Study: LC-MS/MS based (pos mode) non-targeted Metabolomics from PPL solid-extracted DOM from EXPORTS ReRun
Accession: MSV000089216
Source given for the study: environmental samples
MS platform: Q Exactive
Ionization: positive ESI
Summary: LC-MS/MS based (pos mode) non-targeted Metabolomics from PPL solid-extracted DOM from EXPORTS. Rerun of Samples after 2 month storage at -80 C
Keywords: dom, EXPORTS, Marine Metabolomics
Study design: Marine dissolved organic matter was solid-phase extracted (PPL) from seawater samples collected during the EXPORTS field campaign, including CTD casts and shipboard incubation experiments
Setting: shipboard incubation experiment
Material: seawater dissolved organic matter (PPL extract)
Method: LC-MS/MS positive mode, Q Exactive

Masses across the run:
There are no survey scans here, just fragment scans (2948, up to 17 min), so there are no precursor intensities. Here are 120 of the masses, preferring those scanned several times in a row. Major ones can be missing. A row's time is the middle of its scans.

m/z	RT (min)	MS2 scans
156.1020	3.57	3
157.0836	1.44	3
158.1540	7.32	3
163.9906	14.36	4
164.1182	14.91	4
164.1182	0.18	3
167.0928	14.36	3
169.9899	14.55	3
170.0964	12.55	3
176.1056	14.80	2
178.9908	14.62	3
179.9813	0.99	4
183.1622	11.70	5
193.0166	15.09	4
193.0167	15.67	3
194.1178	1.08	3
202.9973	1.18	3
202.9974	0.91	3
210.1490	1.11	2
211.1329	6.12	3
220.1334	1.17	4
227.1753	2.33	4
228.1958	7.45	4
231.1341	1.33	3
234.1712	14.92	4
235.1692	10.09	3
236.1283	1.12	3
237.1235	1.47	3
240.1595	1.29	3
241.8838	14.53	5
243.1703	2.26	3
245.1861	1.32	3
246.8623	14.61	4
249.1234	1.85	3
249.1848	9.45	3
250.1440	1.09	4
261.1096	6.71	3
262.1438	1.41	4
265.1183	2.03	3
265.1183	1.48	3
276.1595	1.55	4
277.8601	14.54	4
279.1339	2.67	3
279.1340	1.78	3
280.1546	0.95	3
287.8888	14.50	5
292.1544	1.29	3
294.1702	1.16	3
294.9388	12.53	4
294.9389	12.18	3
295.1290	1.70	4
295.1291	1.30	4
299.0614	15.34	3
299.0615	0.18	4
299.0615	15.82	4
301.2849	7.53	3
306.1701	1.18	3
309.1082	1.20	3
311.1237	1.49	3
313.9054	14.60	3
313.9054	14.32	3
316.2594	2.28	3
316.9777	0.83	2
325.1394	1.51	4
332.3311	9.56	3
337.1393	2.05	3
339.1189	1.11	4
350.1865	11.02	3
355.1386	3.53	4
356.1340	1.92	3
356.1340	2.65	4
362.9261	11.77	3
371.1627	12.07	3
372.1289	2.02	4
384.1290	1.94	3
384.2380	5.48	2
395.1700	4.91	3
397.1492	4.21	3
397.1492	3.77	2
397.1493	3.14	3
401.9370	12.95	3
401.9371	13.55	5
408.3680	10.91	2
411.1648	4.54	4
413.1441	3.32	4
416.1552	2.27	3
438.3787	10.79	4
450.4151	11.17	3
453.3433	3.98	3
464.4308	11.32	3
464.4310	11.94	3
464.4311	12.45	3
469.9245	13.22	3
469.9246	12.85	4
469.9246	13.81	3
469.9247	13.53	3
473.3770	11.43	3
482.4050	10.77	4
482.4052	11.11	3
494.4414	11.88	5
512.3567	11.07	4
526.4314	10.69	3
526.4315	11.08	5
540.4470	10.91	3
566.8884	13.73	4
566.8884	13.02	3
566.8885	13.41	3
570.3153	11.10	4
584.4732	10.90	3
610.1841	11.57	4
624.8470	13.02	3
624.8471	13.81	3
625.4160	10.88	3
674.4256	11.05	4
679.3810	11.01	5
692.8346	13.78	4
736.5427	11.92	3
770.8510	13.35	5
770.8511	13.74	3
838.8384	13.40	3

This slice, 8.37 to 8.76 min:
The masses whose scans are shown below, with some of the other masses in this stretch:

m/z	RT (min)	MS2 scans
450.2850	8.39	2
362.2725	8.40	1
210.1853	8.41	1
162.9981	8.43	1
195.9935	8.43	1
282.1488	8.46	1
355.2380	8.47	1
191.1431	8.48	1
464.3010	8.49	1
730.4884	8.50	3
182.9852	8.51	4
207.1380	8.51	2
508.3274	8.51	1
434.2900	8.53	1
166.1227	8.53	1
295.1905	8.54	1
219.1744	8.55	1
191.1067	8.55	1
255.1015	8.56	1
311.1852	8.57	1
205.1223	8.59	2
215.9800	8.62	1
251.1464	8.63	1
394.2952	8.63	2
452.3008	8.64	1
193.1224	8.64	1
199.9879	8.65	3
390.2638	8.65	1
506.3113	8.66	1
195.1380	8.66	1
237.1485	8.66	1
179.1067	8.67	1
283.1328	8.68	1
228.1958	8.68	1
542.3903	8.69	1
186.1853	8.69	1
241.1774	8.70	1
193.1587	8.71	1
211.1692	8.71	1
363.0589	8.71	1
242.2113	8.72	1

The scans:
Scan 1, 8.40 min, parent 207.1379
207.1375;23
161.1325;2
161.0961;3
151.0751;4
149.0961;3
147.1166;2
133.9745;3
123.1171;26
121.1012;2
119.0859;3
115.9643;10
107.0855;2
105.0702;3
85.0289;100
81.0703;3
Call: The ion is C13H19O2+.
Peak assignments:
85.0289 C4H5O2+
123.1171 C9H15+
207.1375 C13H19O2+ precursor

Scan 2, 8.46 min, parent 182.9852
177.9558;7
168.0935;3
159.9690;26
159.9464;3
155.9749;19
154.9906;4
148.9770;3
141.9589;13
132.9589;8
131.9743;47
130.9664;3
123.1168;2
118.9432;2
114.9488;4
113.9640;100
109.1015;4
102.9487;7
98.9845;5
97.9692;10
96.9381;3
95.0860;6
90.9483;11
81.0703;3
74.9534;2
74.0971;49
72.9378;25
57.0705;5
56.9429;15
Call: Reads as inorganic or metal-containing ion.

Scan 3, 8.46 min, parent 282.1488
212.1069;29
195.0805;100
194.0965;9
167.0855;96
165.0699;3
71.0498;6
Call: Ion C18H20NO2+, likely [M+H]+ of C18H19NO2; structure open.
Peak assignments:
71.0498 C4H7O+
167.0855 C13H11+
194.0965 C14H12N+
195.0805 C14H11O+
212.1069 C14H14NO+
Candidates for C18H19NO2 [M+H]+, with the chance of each:
7% CCCC(=O)NC(C(=O)c1ccccc1)c1ccccc1 (in silico)
5% 2-methyl-N-(2-oxo-1,2-diphenylethyl)propanamide, CC(C)C(=O)NC(C(=O)c1ccccc1)c1ccccc1
88% none of these

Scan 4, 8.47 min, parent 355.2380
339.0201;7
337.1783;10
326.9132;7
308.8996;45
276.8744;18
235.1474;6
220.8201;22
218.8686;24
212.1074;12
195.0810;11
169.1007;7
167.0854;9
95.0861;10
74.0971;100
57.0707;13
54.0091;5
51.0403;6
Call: The ion is C22H31N2O2+. A better scan would help confirm this.
Peak assignments:
57.0707 C4H9+
74.0971 C4H12N+
95.0861 C7H11+
167.0854 C13H11+
169.1007 C13H13+
195.0810 C14H11O+
212.1074 C14H14NO+

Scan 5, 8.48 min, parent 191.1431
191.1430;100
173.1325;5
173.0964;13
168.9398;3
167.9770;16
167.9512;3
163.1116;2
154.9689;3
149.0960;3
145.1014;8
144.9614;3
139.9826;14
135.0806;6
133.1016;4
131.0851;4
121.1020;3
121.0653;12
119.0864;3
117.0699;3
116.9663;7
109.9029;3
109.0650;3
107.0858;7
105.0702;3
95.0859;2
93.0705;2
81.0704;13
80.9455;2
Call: The ion is C13H19O+.
Peak assignments:
81.0704 C6H9+
93.0705 C7H9+
95.0859 C7H11+
105.0702 C8H9+
107.0858 C8H11+
109.0650 C7H9O+
117.0699 C9H9+
119.0864 C9H11+
121.0653 C8H9O+
121.1020 C9H13+
131.0851 C10H11+
133.1016 C10H13+
135.0806 C9H11O+
145.1014 C11H13+
149.0960 C10H13O+
163.1116 C11H15O+
173.1325 C13H17+
191.1430 C13H19O+ precursor

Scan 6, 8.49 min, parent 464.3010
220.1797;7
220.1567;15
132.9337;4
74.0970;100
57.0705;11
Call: The ion is C26H42NO6+. A better scan would help confirm this.
Peak assignments:
57.0705 C4H9+

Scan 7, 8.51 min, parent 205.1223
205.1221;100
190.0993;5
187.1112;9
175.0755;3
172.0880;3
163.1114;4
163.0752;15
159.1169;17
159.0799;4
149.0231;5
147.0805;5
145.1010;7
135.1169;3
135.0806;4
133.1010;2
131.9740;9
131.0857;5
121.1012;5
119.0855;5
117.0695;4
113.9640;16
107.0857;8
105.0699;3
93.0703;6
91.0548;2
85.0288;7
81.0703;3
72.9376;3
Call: The ion is C13H17O2+.
Peak assignments:
81.0703 C6H9+
85.0288 C4H5O2+
91.0548 C7H7+
93.0703 C7H9+
105.0699 C8H9+
107.0857 C8H11+
117.0695 C9H9+
119.0855 C9H11+
121.1012 C9H13+
131.0857 C10H11+
133.1010 C10H13+
135.0806 C9H11O+
135.1169 C10H15+
145.1010 C11H13+
147.0805 C10H11O+
159.1169 C12H15+
163.0752 C10H11O2+
163.1114 C11H15O+
172.0880 C12H12O+•
175.0755 C11H11O2+
190.0993 C12H14O2+•
205.1221 C13H17O2+ precursor

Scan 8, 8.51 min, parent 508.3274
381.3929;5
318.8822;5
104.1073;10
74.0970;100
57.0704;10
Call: Ion formula probably C28H46NO7+. This ion alone may not settle the call.
Peak assignments:
57.0704 C4H9+
74.0970 C4H12N+
104.1073 C5H14NO+

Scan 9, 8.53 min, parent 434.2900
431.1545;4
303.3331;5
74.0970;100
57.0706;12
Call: Ion formula probably C25H40NO5+. A better scan would help confirm this.
Peak assignments:
57.0706 C4H9+

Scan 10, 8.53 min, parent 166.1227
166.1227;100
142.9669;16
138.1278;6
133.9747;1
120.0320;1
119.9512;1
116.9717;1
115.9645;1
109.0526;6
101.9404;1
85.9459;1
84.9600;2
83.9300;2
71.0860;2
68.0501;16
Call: Ion formula probably C10H16NO+.
Peak assignments:
68.0501 C4H6N+
71.0860 C5H11+
109.0526 C6H7NO+•
138.1278 C9H16N+
166.1227 C10H16NO+ precursor

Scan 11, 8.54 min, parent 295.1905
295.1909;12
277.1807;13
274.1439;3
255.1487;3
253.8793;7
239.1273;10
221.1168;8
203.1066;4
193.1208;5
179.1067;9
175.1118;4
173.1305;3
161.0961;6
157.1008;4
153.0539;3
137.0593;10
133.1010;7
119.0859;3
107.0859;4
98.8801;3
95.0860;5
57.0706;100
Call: Tentatively CC(C)(C)C1=CC(O)(CCC(=O)O)C=C(C(C)(C)C)C1=O or a related isomer (C17H26O4, [M+H]+).
Peak assignments:
57.0706 C4H9+
95.0860 C7H11+
107.0859 C8H11+
133.1010 C10H13+
137.0593 C8H9O2+
161.0961 C11H13O+
179.1067 C11H15O2+
277.1807 C17H25O3+
295.1909 C17H27O4+ precursor
Candidates for C17H26O4 [M+H]+, with the chance of each:
25% CC(C)(C)C1=CC(O)(CCC(=O)O)C=C(C(C)(C)C)C1=O
75% none of these

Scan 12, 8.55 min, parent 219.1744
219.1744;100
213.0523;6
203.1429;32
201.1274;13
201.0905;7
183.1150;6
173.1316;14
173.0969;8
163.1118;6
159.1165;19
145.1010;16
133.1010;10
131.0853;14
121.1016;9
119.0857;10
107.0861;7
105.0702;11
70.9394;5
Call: The ion is C15H23O+.
Peak assignments:
105.0702 C8H9+
107.0861 C8H11+
119.0857 C9H11+
121.1016 C9H13+
131.0853 C10H11+
133.1010 C10H13+
145.1010 C11H13+
159.1165 C12H15+
163.1118 C11H15O+
203.1429 C14H19O+
219.1744 C15H23O+ precursor

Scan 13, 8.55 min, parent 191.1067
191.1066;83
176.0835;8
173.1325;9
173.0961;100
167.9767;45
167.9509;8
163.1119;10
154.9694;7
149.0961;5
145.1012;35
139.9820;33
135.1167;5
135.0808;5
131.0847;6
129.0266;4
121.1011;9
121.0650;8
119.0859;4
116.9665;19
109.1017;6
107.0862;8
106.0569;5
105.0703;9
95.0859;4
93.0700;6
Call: The ion is C12H15O2+.
Peak assignments:
93.0700 C7H9+
95.0859 C7H11+
105.0703 C8H9+
107.0862 C8H11+
109.1017 C8H13+
121.0650 C8H9O+
121.1011 C9H13+
135.0808 C9H11O+
135.1167 C10H15+
145.1012 C11H13+
149.0961 C10H13O+
163.1119 C11H15O+
173.0961 C12H13O+
191.1066 C12H15O2+ precursor
Candidates for C12H14O2 [M+H]+, with the chance of each:
14% Ligustilide, CCCC=C1OC(=O)C2=C1CCC=C2
86% none of these

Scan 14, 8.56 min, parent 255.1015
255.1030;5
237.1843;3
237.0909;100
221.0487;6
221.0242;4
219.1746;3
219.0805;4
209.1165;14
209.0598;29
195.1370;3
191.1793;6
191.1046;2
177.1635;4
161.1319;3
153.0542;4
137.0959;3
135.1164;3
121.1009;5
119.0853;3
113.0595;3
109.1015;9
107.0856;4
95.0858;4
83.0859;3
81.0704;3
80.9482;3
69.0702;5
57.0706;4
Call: Ion C16H15O3+, likely [M+H]+ of C16H14O3; structure open.
Peak assignments:
69.0702 C5H9+
107.0856 C8H11+
209.0598 C14H9O2+
219.0805 C16H11O+
237.0909 C16H13O2+
255.1030 C16H15O3+ precursor

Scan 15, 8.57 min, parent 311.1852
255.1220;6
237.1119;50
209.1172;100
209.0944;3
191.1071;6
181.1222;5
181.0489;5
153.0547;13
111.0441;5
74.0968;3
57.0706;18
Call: Ion C17H27O5+, likely [M+H]+ of C17H26O5; structure open.
Peak assignments:
57.0706 C4H9+
111.0441 C6H7O2+
153.0547 C8H9O3+
181.1222 C11H17O2+
191.1071 C12H15O2+
209.1172 C12H17O3+
237.1119 C13H17O4+

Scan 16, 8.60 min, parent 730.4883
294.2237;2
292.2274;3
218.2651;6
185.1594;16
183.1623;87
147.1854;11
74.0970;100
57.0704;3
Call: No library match. Candidate ion formulas, none certain: C42H68NO9+ 0.48. Low-mass fragments fit 74.0970 C4H12N+.

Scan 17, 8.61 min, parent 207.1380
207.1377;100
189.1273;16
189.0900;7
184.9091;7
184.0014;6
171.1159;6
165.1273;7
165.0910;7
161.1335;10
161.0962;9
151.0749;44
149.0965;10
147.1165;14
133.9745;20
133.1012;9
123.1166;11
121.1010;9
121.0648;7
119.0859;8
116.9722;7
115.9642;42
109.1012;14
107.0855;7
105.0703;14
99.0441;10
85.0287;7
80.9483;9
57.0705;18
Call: The ion is C13H19O2+.
Peak assignments:
57.0705 C4H9+
85.0287 C4H5O2+
99.0441 C5H7O2+
105.0703 C8H9+
107.0855 C8H11+
109.1012 C8H13+
119.0859 C9H11+
121.0648 C8H9O+
121.1010 C9H13+
123.1166 C9H15+
133.1012 C10H13+
147.1165 C11H15+
149.0965 C10H13O+
151.0749 C9H11O2+
161.0962 C11H13O+
161.1335 C12H17+
165.0910 C10H13O2+
165.1273 C11H17O+
189.1273 C13H17O+
207.1377 C13H19O2+ precursor

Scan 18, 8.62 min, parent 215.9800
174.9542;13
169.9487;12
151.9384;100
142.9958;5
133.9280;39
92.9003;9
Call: Reads as inorganic or metal-containing ion.

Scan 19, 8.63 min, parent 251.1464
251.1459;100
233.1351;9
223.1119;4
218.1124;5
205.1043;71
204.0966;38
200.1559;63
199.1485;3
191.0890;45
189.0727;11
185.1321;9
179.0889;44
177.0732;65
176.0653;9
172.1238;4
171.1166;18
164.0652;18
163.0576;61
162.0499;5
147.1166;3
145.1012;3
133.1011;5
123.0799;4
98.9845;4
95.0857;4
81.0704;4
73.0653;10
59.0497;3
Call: Ion formula probably C15H23OS+.
Peak assignments:
59.0497 C3H7O+
73.0653 C4H9O+
81.0704 C6H9+
95.0857 C7H11+
123.0799 C8H11O+
133.1011 C10H13+
145.1012 C11H13+
147.1166 C11H15+
163.0576 C10H11S+
164.0652 C10H12S+•
171.1166 C13H15+
176.0653 C11H12S+•
177.0732 C11H13S+
179.0889 C11H15S+
185.1321 C14H17+
191.0890 C12H15S+
199.1485 C15H19+
200.1559 C15H20+•
204.0966 C13H16S+•
205.1043 C13H17S+
251.1459 C15H23OS+ precursor

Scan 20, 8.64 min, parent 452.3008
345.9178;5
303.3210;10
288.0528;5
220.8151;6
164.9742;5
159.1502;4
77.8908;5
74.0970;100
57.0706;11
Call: Ion formula probably C25H42NO6+. A better scan would help confirm this.
Peak assignments:
57.0706 C4H9+
74.0970 C4H12N+

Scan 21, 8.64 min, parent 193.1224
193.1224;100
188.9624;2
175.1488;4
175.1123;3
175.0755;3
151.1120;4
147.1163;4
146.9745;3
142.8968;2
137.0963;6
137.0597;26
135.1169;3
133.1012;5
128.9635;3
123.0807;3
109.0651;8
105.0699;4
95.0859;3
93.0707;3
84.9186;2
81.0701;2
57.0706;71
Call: Ion C12H17O2+, likely [M+H]+ of C12H16O2; structure open. Class: Benzene and substituted derivatives.
Peak assignments:
57.0706 C4H9+
95.0859 C7H11+
105.0699 C8H9+
109.0651 C7H9O+
123.0807 C8H11O+
133.1012 C10H13+
137.0597 C8H9O2+
137.0963 C9H13O+
147.1163 C11H15+
151.1120 C10H15O+
175.1123 C12H15O+
193.1224 C12H17O2+ precursor
Candidates for C12H16O2 [M+H]+, with the chance of each:
10% 3-tert-butyl-4-methoxybenzaldehyde, COc1ccc(C=O)cc1C(C)(C)C
5% 5-tert-butyl-2-methoxybenzaldehyde, COc1ccc(C(C)(C)C)cc1C=O
85% none of these

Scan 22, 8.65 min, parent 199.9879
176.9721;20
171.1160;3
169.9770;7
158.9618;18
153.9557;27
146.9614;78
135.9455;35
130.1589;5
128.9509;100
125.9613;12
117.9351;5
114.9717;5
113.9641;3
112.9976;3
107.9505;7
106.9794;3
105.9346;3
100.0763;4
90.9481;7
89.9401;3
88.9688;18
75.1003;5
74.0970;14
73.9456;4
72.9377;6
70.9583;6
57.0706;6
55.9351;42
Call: Reads as inorganic or metal-containing ion.

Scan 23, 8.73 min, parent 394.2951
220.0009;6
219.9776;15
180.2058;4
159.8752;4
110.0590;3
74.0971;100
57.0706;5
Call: Ion formula probably C23H40NO4+.
Peak assignments:
57.0706 C4H9+
74.0971 C4H12N+

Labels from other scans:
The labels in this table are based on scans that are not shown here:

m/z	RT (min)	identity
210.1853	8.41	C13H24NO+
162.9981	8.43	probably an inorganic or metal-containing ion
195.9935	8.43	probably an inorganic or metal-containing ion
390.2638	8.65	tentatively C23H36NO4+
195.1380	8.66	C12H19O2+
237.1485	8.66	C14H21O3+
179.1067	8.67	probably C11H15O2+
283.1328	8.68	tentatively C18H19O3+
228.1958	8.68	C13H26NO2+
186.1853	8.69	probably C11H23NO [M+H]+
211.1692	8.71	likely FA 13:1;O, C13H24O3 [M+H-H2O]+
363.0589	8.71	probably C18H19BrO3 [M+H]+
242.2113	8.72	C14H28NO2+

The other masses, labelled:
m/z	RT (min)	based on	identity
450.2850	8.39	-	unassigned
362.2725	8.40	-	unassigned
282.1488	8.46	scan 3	probably C18H19NO2 [M+H]+
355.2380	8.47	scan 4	probably C22H31N2O2+
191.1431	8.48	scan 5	C13H19O+
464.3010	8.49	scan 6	probably C26H42NO6+
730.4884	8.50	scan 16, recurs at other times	unassigned (perhaps background, or a peak's tail)
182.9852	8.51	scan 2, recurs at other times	probably an inorganic or metal-containing ion (perhaps background, or a peak's tail)
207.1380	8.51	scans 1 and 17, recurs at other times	C13H19O2+ (perhaps background, or a peak's tail)
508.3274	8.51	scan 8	tentatively C28H46NO7+
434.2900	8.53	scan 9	tentatively C25H40NO5+
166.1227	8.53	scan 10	tentatively C10H16NO+
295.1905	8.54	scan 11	tentatively CC(C)(C)C1=CC(O)(CCC(=O)O)C=C(C(C)(C)C)C1=O or an isomer, C17H26O4 [M+H]+, usually a lab contaminant
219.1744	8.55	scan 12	C15H23O+
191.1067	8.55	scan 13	C12H15O2+
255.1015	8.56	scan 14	probably C16H14O3 [M+H]+
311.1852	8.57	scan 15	probably C17H26O5 [M+H]+
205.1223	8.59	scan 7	C13H17O2+
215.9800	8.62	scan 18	probably an inorganic or metal-containing ion
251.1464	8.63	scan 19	tentatively C15H23OS+
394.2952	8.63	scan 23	tentatively C23H40NO4+
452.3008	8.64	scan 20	tentatively C25H42NO6+
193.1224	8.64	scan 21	probably C12H16O2 [M+H]+
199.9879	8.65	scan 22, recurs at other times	probably an inorganic or metal-containing ion (perhaps background, or a peak's tail)
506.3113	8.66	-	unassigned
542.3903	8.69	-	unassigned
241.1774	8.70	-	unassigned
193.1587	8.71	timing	probably [M+H-2H2O]+ of the molecule that gives 211.1692 (likely FA 13:1;O)

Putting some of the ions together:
- At 8.71 min, 2 masses probably come from one molecule, likely FA 13:1;O (C13H24O3): 211.1692 [M+H-H2O]+ and 193.1587 [M+H-2H2O]+.